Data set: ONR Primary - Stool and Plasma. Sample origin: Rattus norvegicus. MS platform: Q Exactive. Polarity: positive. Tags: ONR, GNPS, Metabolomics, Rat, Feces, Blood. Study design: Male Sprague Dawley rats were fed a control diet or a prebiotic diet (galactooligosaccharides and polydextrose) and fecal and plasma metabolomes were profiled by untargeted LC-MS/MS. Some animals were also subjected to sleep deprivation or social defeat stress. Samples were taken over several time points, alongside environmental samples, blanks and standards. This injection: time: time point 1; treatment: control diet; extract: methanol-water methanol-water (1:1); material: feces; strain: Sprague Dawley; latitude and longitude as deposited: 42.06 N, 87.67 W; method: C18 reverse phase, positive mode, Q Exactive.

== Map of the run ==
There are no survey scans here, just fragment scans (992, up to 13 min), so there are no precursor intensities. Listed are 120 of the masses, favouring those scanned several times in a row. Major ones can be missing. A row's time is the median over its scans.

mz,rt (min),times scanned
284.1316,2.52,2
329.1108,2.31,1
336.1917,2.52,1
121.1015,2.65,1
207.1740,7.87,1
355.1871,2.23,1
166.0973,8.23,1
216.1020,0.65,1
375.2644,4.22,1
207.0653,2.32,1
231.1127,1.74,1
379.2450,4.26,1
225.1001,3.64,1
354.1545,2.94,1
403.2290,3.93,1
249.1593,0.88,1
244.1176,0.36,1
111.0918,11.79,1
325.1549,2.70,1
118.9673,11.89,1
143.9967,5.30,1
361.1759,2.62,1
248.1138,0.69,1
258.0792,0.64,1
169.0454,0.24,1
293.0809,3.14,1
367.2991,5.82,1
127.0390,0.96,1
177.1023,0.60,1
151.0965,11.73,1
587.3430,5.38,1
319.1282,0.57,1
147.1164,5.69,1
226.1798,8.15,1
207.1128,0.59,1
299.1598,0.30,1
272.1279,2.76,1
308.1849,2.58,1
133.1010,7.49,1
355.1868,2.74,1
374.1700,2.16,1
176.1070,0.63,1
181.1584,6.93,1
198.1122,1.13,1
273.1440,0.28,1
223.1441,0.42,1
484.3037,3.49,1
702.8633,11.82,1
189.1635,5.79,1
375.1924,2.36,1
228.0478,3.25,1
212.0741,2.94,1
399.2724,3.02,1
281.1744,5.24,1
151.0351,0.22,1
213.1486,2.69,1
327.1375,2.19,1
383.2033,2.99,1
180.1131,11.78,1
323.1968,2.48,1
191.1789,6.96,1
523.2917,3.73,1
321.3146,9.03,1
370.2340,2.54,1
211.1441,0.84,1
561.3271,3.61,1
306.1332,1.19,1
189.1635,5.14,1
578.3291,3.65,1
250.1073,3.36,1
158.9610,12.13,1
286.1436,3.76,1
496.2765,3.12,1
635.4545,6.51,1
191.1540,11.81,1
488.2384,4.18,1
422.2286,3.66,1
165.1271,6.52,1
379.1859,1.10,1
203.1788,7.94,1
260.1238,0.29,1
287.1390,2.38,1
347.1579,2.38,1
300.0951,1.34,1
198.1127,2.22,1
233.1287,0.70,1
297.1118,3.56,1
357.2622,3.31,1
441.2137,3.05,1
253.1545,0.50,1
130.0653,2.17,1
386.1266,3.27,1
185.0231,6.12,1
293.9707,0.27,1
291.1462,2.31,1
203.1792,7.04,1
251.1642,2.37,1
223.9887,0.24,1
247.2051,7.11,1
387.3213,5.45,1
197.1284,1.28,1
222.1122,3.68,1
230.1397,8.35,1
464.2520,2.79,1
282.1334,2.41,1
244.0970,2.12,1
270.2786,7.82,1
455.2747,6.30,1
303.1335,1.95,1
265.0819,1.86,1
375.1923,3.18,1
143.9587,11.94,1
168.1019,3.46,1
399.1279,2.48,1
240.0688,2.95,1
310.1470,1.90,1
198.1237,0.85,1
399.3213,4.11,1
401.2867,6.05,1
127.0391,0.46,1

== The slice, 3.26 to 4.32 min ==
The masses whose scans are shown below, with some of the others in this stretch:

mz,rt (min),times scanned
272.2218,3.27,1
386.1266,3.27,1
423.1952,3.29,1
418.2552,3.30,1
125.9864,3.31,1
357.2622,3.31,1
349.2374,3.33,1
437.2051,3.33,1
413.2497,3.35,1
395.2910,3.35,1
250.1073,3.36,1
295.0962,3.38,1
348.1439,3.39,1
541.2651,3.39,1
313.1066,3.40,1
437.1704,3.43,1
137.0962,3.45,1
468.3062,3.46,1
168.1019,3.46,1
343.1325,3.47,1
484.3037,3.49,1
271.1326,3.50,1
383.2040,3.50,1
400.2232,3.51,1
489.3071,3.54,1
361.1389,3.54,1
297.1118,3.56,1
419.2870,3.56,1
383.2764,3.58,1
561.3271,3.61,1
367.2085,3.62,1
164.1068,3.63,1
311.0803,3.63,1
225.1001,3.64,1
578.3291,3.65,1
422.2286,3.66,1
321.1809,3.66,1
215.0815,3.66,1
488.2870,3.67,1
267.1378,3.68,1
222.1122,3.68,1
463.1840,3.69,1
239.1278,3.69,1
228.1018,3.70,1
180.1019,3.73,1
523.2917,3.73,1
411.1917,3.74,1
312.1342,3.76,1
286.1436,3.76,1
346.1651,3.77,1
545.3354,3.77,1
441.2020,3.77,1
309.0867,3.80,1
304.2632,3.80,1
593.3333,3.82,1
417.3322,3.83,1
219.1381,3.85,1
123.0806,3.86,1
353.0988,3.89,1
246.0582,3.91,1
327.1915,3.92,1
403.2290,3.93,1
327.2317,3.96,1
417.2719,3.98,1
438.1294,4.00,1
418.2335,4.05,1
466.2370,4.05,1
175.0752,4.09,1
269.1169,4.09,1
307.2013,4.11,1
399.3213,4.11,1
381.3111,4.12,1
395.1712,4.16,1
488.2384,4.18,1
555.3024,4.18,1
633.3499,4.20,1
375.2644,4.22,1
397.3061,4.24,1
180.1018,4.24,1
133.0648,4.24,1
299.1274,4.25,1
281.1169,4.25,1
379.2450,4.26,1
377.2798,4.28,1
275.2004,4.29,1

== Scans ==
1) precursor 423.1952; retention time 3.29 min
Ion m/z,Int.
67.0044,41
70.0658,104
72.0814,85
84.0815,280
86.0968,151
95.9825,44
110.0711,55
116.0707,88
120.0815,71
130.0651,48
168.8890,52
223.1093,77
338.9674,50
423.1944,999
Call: By mass alone: 130.0651 C9H8N+, 120.0815 C8H10N+, 116.0707 C5H10NO2+, 110.0711 C5H8N3+, 86.0968 C5H12N+, 84.0815 C5H10N+, 72.0814 C4H10N+, 70.0658 C4H8N+. Often a marker: 130.0651 (indole methylene), 120.0815 (phenylalanine immonium), 110.0711 (histidine immonium); isomers are possible. Formula: undetermined. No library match.

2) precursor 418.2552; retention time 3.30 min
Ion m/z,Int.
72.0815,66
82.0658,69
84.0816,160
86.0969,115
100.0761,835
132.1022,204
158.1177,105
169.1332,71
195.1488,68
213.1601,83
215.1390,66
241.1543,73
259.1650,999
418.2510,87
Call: Tentative composition C19H36N3O7+. Estimated probability 0.58.
Peak formulas, by exact mass:
  72.0815 C4H10N+
  82.0658 C5H8N+
  84.0816 C5H10N+
  86.0969 C5H12N+
  100.0761 C5H10NO+
  132.1022 C6H14NO2+
  158.1177 C8H16NO2+
  169.1332 C9H17N2O+
  195.1488 C11H19N2O+
  213.1601 C11H21N2O2+
  215.1390 C10H19N2O3+
  241.1543 C12H21N2O3+
  259.1650 C12H23N2O4+
  418.2510 precursor

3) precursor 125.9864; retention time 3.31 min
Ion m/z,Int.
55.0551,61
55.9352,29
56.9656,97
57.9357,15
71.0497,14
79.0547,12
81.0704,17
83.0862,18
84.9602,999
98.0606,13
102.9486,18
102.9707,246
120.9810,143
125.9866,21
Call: Probably not a sample metabolite as such: calcium adduct ion, CaC3H4NO2+. Estimated probability 0.65.

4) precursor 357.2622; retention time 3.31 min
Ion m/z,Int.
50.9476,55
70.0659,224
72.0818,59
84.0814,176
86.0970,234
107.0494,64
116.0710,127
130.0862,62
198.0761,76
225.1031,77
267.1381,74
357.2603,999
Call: By mass alone: 116.0710 C5H10NO2+, 107.0494 C7H7O+, 86.0970 C5H12N+, 84.0814 C5H10N+, 70.0659 C4H8N+. Often a marker: 86.0970 (leucine or isoleucine immonium), 84.0814 (lysine or pipecolate immonium), 70.0659 (proline immonium); isomers are possible. Formula: undetermined. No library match.

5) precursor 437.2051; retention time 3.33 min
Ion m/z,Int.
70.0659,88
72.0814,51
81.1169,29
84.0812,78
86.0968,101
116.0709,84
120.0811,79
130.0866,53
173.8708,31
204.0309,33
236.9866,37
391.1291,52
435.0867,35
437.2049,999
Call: C23H30N2NaO5+; most likely C23H30N2O5 as [M+Na]+. No structure assigned. Another ion of the same compound would help confirm this. Estimated probability 0.76.
Peak formulas, by exact mass:
  70.0659 C4H8N+
  72.0814 C4H10N+
  84.0812 C5H10N+
  86.0968 C5H12N+
  116.0709 C5H10NO2+
  120.0811 C8H10N+
  130.0866 C6H12NO2+
  437.2049 precursor

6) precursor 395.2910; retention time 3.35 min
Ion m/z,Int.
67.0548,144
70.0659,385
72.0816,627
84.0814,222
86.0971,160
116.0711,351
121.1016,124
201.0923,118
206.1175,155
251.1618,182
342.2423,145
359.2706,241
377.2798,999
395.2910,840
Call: C22H39N2O4+; most likely C22H38N2O4 as [M+H]+. No structure assigned. Estimated probability 0.85.
Peak formulas, by exact mass:
  67.0548 C5H7+
  70.0659 C4H8N+
  72.0816 C4H10N+
  84.0814 C5H10N+
  86.0971 C5H12N+
  116.0711 C5H10NO2+
  121.1016 C9H13+
  201.0923 C13H13O2+
  206.1175 C12H16NO2+
  342.2423 C22H32NO2+
  359.2706 C22H35N2O2+
  377.2798 C22H37N2O3+
  395.2910 precursor

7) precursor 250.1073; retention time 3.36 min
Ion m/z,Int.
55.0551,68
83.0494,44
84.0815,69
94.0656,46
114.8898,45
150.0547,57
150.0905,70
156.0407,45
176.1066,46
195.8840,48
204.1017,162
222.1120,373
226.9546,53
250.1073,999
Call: Tentative composition C13H16NO4+. Estimated probability 0.74.
Possible structures for C13H15NO4 [M+H]+ (probability):
  Erinacerin M, CC(=O)c1cn2c(cc1=O)COC(=O)C2C(C)C, p=0.13
  not listed, p=0.87
Peak formulas, by exact mass:
  55.0551 C4H7+
  83.0494 C5H7O+
  84.0815 C5H10N+
  94.0656 C6H8N+
  150.0547 C8H8NO2+
  176.1066 C11H14NO+
  204.1017 C12H14NO2+
  222.1120 C12H16NO3+
  250.1073 precursor

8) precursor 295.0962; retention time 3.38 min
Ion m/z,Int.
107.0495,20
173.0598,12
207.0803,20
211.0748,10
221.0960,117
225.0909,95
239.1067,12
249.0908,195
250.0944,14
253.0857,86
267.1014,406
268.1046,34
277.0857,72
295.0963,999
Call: Composition C18H15O4+; not identified further. Estimated probability 1.00.
Peak formulas, by exact mass:
  107.0495 C7H7O+
  207.0803 C15H11O+
  221.0960 C16H13O+
  225.0909 C15H13O2+
  249.0908 C17H13O2+
  253.0857 C16H13O3+
  267.1014 C17H15O3+
  277.0857 C18H13O3+
  295.0963 precursor

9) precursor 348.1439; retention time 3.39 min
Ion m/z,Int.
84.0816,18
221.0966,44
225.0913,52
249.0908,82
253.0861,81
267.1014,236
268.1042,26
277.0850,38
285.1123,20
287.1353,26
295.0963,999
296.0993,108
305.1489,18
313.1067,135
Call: C18H22NO6+; most likely C18H18O6 as [M+NH4]+. No structure assigned. Estimated probability 0.96.
Possible structures for C18H18O6 [M+NH4]+ (probability):
  O=C(O)CCc1ccc(O)c(-c2cc(CCC(=O)O)ccc2O)c1, p=0.09
  2,2-bis(3-hydroxyphenyl)hexanedioic acid, O=C(O)CCCC(C(=O)O)(c1cccc(O)c1)c1cccc(O)c1, p=0.04
  O=C(O)CCc1cccc(O)c1-c1c(O)cccc1CCC(=O)O (in silico), p=0.03
  not listed, p=0.84
Peak formulas, by exact mass:
  221.0966 C16H13O+
  225.0913 C15H13O2+
  249.0908 C17H13O2+
  253.0861 C16H13O3+
  267.1014 C17H15O3+
  295.0963 C18H15O4+
  313.1067 C18H17O5+

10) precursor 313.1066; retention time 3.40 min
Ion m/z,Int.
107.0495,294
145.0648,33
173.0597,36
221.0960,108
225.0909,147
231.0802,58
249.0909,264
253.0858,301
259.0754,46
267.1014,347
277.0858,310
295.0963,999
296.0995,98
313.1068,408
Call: Appears at about the same time as scan 9, and the two masses fit one molecule, C18H18O6, as [M+NH4]+ there and [M+H-H2O]+ here. So this ion is probably C18H17O5+.
Peak formulas, by exact mass:
  107.0495 C7H7O+
  221.0960 C16H13O+
  225.0909 C15H13O2+
  231.0802 C17H11O+
  249.0909 C17H13O2+
  253.0858 C16H13O3+
  259.0754 C18H11O2+
  267.1014 C17H15O3+
  277.0858 C18H13O3+
  295.0963 C18H15O4+
  313.1068 precursor

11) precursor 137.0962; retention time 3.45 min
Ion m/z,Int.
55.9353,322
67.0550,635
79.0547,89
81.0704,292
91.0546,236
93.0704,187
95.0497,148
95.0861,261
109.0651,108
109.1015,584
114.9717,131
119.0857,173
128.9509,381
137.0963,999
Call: Composition C9H13O+; not identified further. Estimated probability 1.00.
Peak formulas, by exact mass:
  67.0550 C5H7+
  79.0547 C6H7+
  81.0704 C6H9+
  91.0546 C7H7+
  93.0704 C7H9+
  95.0497 C6H7O+
  95.0861 C7H11+
  109.0651 C7H9O+
  109.1015 C8H13+
  119.0857 C9H11+
  137.0963 precursor

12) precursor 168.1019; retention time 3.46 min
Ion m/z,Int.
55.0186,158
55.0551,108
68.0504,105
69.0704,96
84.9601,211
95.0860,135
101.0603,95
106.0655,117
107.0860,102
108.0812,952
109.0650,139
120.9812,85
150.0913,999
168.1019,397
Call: C9H14NO2+; most likely C9H13NO2 as [M+H]+. No structure assigned. Estimated probability 0.94.
Possible structures for C9H13NO2 [M+H]+ (probability):
  5-pyrrol-1-ylpentanoic acid, O=C(O)CCCCn1cccc1, p=0.13
  4-(1H-pyrrol-3-yl)pentanoic acid, CC(CCC(=O)O)c1cc[nH]c1, p=0.03
  not listed, p=0.84
Peak formulas, by exact mass:
  55.0186 C3H3O+
  55.0551 C4H7+
  68.0504 C4H6N+
  69.0704 C5H9+
  95.0860 C7H11+
  101.0603 C5H9O2+
  106.0655 C7H8N+
  107.0860 C8H11+
  108.0812 C7H10N+
  109.0650 C7H9O+
  150.0913 C9H12NO+
  168.1019 precursor

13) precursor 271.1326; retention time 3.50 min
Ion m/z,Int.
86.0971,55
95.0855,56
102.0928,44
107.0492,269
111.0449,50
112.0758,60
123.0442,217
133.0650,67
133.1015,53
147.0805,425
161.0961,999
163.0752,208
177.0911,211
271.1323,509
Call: Composition C17H19O3+; not identified further. Estimated probability 1.00.
Peak formulas, by exact mass:
  95.0855 C7H11+
  107.0492 C7H7O+
  111.0449 C6H7O2+
  123.0442 C7H7O2+
  133.0650 C9H9O+
  133.1015 C10H13+
  147.0805 C10H11O+
  161.0961 C11H13O+
  163.0752 C10H11O2+
  177.0911 C11H13O2+
  271.1323 precursor

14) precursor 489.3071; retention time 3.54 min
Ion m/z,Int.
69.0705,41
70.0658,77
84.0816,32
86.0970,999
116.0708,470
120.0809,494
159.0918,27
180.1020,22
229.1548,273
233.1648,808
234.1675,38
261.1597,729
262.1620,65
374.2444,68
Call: C26H41N4O5+; most likely C26H40N4O5 as [M+H]+. No structure assigned. Estimated probability 0.99. Likely class: Polypeptides.
Possible structures for C26H40N4O5 [M+H]+ (probability):
  CCC(C)C(N)C(=O)NC(Cc1ccccc1)C(=O)NC(C(=O)N1CCCC1C(=O)O)C(C)CC (in silico), p=0.09
  CCC(C)C(N)C(=O)NC(Cc1ccccc1)C(=O)NC(CC(C)C)C(=O)N1CCCC1C(=O)O (in silico), p=0.03
  CCC(C)C(NC(=O)C(Cc1ccccc1)NC(=O)C(N)CC(C)C)C(=O)N1CCCC1C(=O)O (in silico), p=0.03
  not listed, p=0.85
Peak formulas, by exact mass:
  69.0705 C5H9+
  70.0658 C4H8N+
  86.0970 C5H12N+
  116.0708 C5H10NO2+
  120.0809 C8H10N+
  229.1548 C11H21N2O3+
  233.1648 C14H21N2O+
  261.1597 C15H21N2O2+
  374.2444 C21H32N3O3+

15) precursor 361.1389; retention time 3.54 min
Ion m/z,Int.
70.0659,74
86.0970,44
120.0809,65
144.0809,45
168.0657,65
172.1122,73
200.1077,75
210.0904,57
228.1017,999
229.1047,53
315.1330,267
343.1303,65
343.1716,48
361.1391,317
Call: C18H21N2O6+; most likely C18H20N2O6 as [M+H]+. No structure assigned. Estimated probability 0.78. Likely class: Carboxylic acids and derivatives.
Peak formulas, by exact mass:
  70.0659 C4H8N+
  86.0970 C5H12N+
  120.0809 C8H10N+
  144.0809 C10H10N+
  168.0657 C8H10NO3+
  172.1122 C12H14N+
  200.1077 C13H14NO+
  228.1017 C14H14NO2+
  315.1330 C17H19N2O4+
  343.1303 C18H19N2O5+
  361.1391 precursor

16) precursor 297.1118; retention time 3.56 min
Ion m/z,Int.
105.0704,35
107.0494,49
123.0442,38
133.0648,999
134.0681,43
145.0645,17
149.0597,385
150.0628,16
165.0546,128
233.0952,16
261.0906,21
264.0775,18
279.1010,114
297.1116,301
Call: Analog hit: Enterolactone | O=C1OCC(Cc2cccc(O)c2)C1Cc1cccc(O)c1 | [M+H-H2O]+ | delta +15.9949 | +O. Ion formula C18H17O4+. Probably an extra oxygen (hydroxylated or oxidized form); the site is not known. The formula is firmer than the structure.
Peak formulas, by exact mass:
  105.0704 C8H9+
  107.0494 C7H7O+
  123.0442 C7H7O2+
  133.0648 C9H9O+
  145.0645 C10H9O+
  149.0597 C9H9O2+
  165.0546 C9H9O3+
  233.0952 C17H13O+
  261.0906 C18H13O2+
  279.1010 C18H15O3+
  297.1116 precursor

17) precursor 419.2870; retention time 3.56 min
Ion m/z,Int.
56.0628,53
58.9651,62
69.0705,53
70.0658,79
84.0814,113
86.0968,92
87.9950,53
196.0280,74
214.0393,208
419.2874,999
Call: C22H40N2NaO4+; most likely C22H40N2O4 as [M+Na]+. No structure assigned. Another ion of the same compound would help confirm this. Estimated probability 0.85.
Peak formulas, by exact mass:
  69.0705 C5H9+
  70.0658 C4H8N+
  84.0814 C5H10N+
  86.0968 C5H12N+
  419.2874 precursor

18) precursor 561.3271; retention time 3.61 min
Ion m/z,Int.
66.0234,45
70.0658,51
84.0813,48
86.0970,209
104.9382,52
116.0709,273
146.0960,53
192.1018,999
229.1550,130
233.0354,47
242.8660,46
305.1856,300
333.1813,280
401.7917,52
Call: Tentative composition C29H45N4O7+. Estimated probability 0.62.
Peak formulas, by exact mass:
  70.0658 C4H8N+
  84.0813 C5H10N+
  86.0970 C5H12N+
  116.0709 C5H10NO2+
  146.0960 C10H12N+
  192.1018 C11H14NO2+
  229.1550 C11H21N2O3+
  305.1856 C17H25N2O3+
  333.1813 C18H25N2O4+

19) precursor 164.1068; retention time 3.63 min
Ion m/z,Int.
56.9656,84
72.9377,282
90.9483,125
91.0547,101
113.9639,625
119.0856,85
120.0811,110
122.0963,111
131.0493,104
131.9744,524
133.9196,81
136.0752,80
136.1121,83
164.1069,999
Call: Composition C10H14NO+; not identified further. This scan alone may not settle the call.

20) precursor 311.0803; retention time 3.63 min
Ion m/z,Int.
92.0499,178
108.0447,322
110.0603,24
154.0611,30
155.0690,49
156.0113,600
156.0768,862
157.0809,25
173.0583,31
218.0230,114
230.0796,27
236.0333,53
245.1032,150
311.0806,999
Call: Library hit: Sulfadimethoxine; C12H14N4O4S; [M+H]+; COc1cc(NS(=O)(=O)c2ccc(N)cc2)nc(OC)n1. Could also be Sulfadoxine (COc1ncnc(NS(=O)(=O)c2ccc(N)cc2)c1OC). Belongs to Benzenoids / Benzene and substituted derivatives.
Peak formulas, by exact mass:
  92.0499 C6H6N+
  108.0447 C6H6NO+
  110.0603 C6H8NO+
  154.0611 C6H8N3O2+
  156.0113 C6H6NO2S+
  156.0768 C6H10N3O2+
  218.0230 C6H8N3O4S+
  245.1032 C12H13N4O2+
  311.0806 precursor

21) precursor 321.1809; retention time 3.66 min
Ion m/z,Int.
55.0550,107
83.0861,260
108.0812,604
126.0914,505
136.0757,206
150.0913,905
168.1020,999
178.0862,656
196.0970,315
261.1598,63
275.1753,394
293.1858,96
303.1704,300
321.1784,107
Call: C17H25N2O4+; most likely C17H24N2O4 as [M+H]+. No structure assigned. Estimated probability 0.92.
Peak formulas, by exact mass:
  55.0550 C4H7+
  83.0861 C6H11+
  108.0812 C7H10N+
  126.0914 C7H12NO+
  136.0757 C8H10NO+
  150.0913 C9H12NO+
  168.1020 C9H14NO2+
  178.0862 C10H12NO2+
  196.0970 C10H14NO3+
  261.1598 C15H21N2O2+
  275.1753 C16H23N2O2+
  293.1858 C16H25N2O3+
  303.1704 C17H23N2O3+
  321.1784 precursor

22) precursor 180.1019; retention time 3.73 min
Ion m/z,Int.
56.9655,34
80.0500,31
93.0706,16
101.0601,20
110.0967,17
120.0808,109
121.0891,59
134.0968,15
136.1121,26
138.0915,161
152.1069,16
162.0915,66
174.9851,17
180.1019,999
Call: Composition C10H14NO2+; not identified further. Estimated probability 0.99.
Peak formulas, by exact mass:
  80.0500 C5H6N+
  93.0706 C7H9+
  101.0601 C5H9O2+
  110.0967 C7H12N+
  120.0808 C8H10N+
  121.0891 C8H11N+•
  134.0968 C9H12N+
  136.1121 C9H14N+
  138.0915 C8H12NO+
  152.1069 C9H14NO+
  162.0915 C10H12NO+
  180.1019 precursor

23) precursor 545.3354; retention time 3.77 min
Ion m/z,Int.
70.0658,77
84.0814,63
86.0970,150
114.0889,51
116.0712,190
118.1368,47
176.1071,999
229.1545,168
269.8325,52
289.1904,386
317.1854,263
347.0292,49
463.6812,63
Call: C29H45N4O6+; most likely C29H44N4O6 as [M+H]+. No structure assigned. Estimated probability 0.77.
Peak formulas, by exact mass:
  70.0658 C4H8N+
  84.0814 C5H10N+
  86.0970 C5H12N+
  116.0712 C5H10NO2+
  176.1071 C11H14NO+
  229.1545 C11H21N2O3+
  289.1904 C17H25N2O2+
  317.1854 C18H25N2O3+

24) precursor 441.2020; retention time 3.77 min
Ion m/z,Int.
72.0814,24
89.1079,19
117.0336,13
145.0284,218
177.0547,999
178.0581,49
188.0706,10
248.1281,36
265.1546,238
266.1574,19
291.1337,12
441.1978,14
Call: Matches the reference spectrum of Diferuloyl putrescine. Formula C24H28N2O6, ion [M+H]+, structure COc1cc(C=CC(=O)NCCCCNC(=O)C=Cc2ccc(O)c(OC)c2)ccc1O. Belongs to Benzenoids > Phenols.
Peak formulas, by exact mass:
  117.0336 C8H5O+
  145.0284 C9H5O2+
  177.0547 C10H9O3+ feruloyl acylium
  248.1281 C14H18NO3+ (*CCCCNC(=O)C=Cc1ccc(O)c(OC)c1)
  265.1546 C14H21N2O3+ (*NCCCCNC(=O)C=Cc1ccc(O)c(OC)c1)
  291.1337 C15H19N2O4+ (*C(=O)NCCCCNC(=O)C=Cc1ccc(O)c(OC)c1)
  441.1978 precursor

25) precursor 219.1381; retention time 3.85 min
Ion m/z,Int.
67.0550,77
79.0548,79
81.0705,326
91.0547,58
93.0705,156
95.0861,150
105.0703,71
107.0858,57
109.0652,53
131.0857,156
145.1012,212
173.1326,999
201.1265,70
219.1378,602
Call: C14H19O2+; most likely C14H18O2 as [M+H]+. No structure assigned. Estimated probability 0.97.
Peak formulas, by exact mass:
  67.0550 C5H7+
  79.0548 C6H7+
  81.0705 C6H9+
  91.0547 C7H7+
  93.0705 C7H9+
  95.0861 C7H11+
  105.0703 C8H9+
  107.0858 C8H11+
  109.0652 C7H9O+
  131.0857 C10H11+
  145.1012 C11H13+
  173.1326 C13H17+
  219.1378 precursor

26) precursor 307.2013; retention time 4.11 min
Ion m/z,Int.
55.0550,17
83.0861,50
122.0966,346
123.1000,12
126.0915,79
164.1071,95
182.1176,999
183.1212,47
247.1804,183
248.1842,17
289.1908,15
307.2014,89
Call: Tentative composition C17H27N2O3+. Estimated probability 0.51.
Peak formulas, by exact mass:
  83.0861 C6H11+
  122.0966 C8H12N+
  126.0915 C7H12NO+
  164.1071 C10H14NO+
  182.1176 C10H16NO2+
  247.1804 C15H23N2O+
  307.2014 precursor

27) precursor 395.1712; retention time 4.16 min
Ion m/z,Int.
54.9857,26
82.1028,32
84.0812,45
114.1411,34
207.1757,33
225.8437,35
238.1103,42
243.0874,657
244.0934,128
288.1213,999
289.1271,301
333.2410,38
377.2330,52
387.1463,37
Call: Tentative composition C21H23N4O4+. Estimated probability 0.53.
Peak formulas, by exact mass:
  84.0812 C5H10N+
  243.0874 C12H11N4O2+
  288.1213 C14H16N4O3+•

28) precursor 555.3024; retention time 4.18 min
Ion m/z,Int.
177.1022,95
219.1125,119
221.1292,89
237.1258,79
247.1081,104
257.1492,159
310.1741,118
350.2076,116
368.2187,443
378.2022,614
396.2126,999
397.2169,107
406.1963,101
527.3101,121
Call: Neutral losses: CO to 527.3101. Formula: undetermined. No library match.

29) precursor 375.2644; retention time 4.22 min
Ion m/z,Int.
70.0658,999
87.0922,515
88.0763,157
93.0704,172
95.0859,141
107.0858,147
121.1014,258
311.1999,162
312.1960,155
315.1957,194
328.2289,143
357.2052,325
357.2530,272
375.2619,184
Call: By mass alone: 121.1014 C9H13+, 107.0858 C8H11+, 95.0859 C7H11+, 93.0704 C7H9+, 88.0763 C4H10NO+, 87.0922 C4H11N2+, 70.0658 C4H8N+. Often a marker: 70.0658 (proline immonium); isomers are possible. Formula: undetermined. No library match.

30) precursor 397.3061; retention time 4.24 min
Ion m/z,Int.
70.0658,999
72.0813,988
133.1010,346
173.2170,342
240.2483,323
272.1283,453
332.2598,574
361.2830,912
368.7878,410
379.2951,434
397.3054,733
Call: Tentative composition C22H41N2O4+. Estimated probability 0.68.
Peak formulas, by exact mass:
  70.0658 C4H8N+
  72.0813 C4H10N+
  133.1010 C10H13+
  332.2598 C21H34NO2+
  379.2951 C22H39N2O3+
  397.3054 precursor

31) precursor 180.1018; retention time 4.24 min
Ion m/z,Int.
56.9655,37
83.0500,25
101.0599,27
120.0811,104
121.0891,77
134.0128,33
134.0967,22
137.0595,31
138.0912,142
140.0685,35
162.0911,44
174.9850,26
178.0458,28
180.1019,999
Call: Composition C10H14NO2+; not identified further. Estimated probability 0.99.
Peak formulas, by exact mass:
  83.0500 C5H7O+
  101.0599 C5H9O2+
  120.0811 C8H10N+
  121.0891 C8H11N+•
  134.0967 C9H12N+
  137.0595 C8H9O2+
  138.0912 C8H12NO+
  162.0911 C10H12NO+
  180.1019 precursor

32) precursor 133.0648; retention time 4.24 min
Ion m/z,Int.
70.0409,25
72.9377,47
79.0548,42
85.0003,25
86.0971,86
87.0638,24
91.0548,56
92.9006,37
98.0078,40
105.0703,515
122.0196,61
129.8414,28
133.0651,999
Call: Neutral losses: CO to 105.0703, C2H2O to 91.0548. By mass alone: 105.0703 C8H9+, 91.0548 C7H7+, 86.0971 C5H12N+, 79.0548 C6H7+. Often a marker: 86.0971 (leucine or isoleucine immonium); isomers are possible. Formula: undetermined. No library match.

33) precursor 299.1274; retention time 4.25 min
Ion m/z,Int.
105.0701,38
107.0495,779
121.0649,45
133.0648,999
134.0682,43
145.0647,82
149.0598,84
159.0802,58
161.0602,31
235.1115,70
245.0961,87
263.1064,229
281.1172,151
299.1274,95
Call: Level 2: Enterolactone | C18H18O4 | [M+H]+ | O=C1OCC(Cc2cccc(O)c2)C1Cc1cccc(O)c1. Class: Lignans, neolignans and related compounds > Furanoid lignans.
Peak formulas, by exact mass:
  105.0701 C8H9+
  107.0495 C7H7O+ (*Cc1cccc(O)c1)
  121.0649 C8H9O+
  133.0648 C9H9O+
  145.0647 C10H9O+
  149.0598 C9H9O2+
  159.0802 C11H11O+
  161.0602 C10H9O2+
  235.1115 C17H15O+
  245.0961 C18H13O+
  263.1064 C18H15O2+
  281.1172 C18H17O3+
  299.1274 precursor

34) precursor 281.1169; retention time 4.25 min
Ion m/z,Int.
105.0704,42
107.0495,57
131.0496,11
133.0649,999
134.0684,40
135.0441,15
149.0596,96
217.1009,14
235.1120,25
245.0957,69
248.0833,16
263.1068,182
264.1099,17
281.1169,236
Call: Elutes with scan 33, and together they fit one molecule, C18H18O4, as [M+H]+ there and [M+H-H2O]+ here. So this ion is probably C18H17O3+.
Peak formulas, by exact mass:
  105.0704 C8H9+
  107.0495 C7H7O+
  133.0649 C9H9O+
  149.0596 C9H9O2+
  245.0957 C18H13O+
  263.1068 C18H15O2+
  281.1169 precursor

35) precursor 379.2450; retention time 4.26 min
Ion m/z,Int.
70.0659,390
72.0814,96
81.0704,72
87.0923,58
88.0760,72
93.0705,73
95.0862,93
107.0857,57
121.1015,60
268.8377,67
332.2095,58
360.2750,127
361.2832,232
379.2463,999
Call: By mass alone: 121.1015 C9H13+, 107.0857 C8H11+, 95.0862 C7H11+, 93.0705 C7H9+, 88.0760 C4H10NO+, 87.0923 C4H11N2+, 81.0704 C6H9+, 72.0814 C4H10N+, 70.0659 C4H8N+. Often a marker: 70.0659 (proline immonium); isomers are possible. Formula: undetermined. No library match.

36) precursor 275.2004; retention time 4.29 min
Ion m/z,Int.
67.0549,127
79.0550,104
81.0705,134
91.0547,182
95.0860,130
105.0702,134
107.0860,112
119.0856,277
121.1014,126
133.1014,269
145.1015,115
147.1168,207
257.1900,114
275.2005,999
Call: Composition C18H27O2+; not identified further. Estimated probability 1.00. Likely class: Fatty Acyls.
Peak formulas, by exact mass:
  67.0549 C5H7+
  79.0550 C6H7+
  81.0705 C6H9+
  91.0547 C7H7+
  95.0860 C7H11+
  105.0702 C8H9+
  107.0860 C8H11+
  119.0856 C9H11+
  121.1014 C9H13+
  133.1014 C10H13+
  145.1015 C11H13+
  147.1168 C11H15+
  257.1900 C18H25O+
  275.2005 precursor

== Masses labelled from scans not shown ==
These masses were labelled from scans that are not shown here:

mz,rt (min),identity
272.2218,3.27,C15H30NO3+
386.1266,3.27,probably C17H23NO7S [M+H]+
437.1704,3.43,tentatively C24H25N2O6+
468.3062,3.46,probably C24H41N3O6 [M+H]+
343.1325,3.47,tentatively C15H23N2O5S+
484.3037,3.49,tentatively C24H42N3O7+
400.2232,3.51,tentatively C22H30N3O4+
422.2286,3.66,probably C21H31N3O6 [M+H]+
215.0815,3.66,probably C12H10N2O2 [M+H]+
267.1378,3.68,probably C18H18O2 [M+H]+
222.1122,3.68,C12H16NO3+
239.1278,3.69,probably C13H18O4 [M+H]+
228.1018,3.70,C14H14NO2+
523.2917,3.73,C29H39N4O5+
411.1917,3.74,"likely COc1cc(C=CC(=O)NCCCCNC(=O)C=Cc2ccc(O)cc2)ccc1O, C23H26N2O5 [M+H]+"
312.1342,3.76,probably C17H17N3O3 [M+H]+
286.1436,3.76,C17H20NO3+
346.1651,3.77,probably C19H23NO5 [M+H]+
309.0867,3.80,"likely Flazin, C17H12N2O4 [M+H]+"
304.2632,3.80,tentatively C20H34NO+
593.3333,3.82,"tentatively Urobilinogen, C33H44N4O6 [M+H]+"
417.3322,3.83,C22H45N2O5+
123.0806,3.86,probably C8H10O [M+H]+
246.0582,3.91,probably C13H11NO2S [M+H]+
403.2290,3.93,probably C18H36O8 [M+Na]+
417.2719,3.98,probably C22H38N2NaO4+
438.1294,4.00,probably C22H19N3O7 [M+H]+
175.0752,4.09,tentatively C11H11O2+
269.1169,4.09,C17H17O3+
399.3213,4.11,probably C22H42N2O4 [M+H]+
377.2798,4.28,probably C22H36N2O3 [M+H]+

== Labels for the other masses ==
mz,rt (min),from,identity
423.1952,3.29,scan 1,unassigned
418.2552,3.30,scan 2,tentatively C19H36N3O7+
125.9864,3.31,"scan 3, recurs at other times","probably a calcium adduct ion (perhaps background, or a peak's tail)"
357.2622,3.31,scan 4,unassigned
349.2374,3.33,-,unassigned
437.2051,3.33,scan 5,probably C23H30N2O5 [M+Na]+
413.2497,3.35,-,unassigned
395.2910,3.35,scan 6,probably C22H38N2O4 [M+H]+
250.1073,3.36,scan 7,tentatively C13H16NO4+
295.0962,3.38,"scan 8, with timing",probably [M+H-H2O]+ of the molecule that gives 313.1066 (C18H16O5)
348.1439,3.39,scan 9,probably C18H18O6 [M+NH4]+
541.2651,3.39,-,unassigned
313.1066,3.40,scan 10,probably C18H16O5 [M+H]+
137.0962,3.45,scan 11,C9H13O+
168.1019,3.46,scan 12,probably C9H13NO2 [M+H]+
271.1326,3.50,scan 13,C17H19O3+
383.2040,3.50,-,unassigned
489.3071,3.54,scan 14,probably C26H40N4O5 [M+H]+
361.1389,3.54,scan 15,probably C18H20N2O6 [M+H]+
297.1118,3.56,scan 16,C18H17O4+
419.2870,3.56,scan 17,probably C22H40N2O4 [M+Na]+
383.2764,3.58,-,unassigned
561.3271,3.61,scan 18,tentatively C29H45N4O7+
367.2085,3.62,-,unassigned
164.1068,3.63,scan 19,probably C10H14NO+
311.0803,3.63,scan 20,"putatively Sulfadimethoxine or an isomer, C12H14N4O4S [M+H]+, often an added standard"
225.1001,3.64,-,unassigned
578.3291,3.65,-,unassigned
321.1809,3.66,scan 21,probably C17H24N2O4 [M+H]+
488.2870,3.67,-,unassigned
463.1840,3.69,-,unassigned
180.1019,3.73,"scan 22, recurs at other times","C10H14NO2+ (perhaps background, or a peak's tail)"
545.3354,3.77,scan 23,probably C29H44N4O6 [M+H]+
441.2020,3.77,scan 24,"putatively Diferuloyl putrescine, C24H28N2O6 [M+H]+"
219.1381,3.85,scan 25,probably C14H18O2 [M+H]+
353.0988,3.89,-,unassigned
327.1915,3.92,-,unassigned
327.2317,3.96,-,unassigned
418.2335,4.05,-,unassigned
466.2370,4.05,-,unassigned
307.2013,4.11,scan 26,tentatively C17H27N2O3+
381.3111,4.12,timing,probably [M+H-H2O]+ of the molecule that gives 399.3213 (C22H42N2O4)
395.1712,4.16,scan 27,tentatively C21H23N4O4+
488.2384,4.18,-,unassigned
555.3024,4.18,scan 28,unassigned
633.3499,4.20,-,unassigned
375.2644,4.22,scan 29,unassigned
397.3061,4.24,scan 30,tentatively C22H41N2O4+
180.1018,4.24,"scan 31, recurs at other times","C10H14NO2+ (perhaps background, or a peak's tail)"
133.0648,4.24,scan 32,unassigned
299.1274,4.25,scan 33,"putatively Enterolactone, C18H18O4 [M+H]+"
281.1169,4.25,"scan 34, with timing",probably [M+H-H2O]+ of the molecule that gives 299.1274 (putatively Enterolactone)
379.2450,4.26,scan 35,unassigned
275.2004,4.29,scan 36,C18H27O2+

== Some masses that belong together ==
- At 3.40 min, 2 masses probably come from one molecule, C18H16O5: 313.1066 [M+H]+ and 295.0962 [M+H-H2O]+.
- At 4.11 min, 2 masses probably come from one molecule, C22H42N2O4: 399.3213 [M+H]+ and 381.3111 [M+H-H2O]+.
- At 4.25 min, 2 masses probably come from one molecule, putatively Enterolactone (C18H18O4): 299.1274 [M+H]+ and 281.1169 [M+H-H2O]+.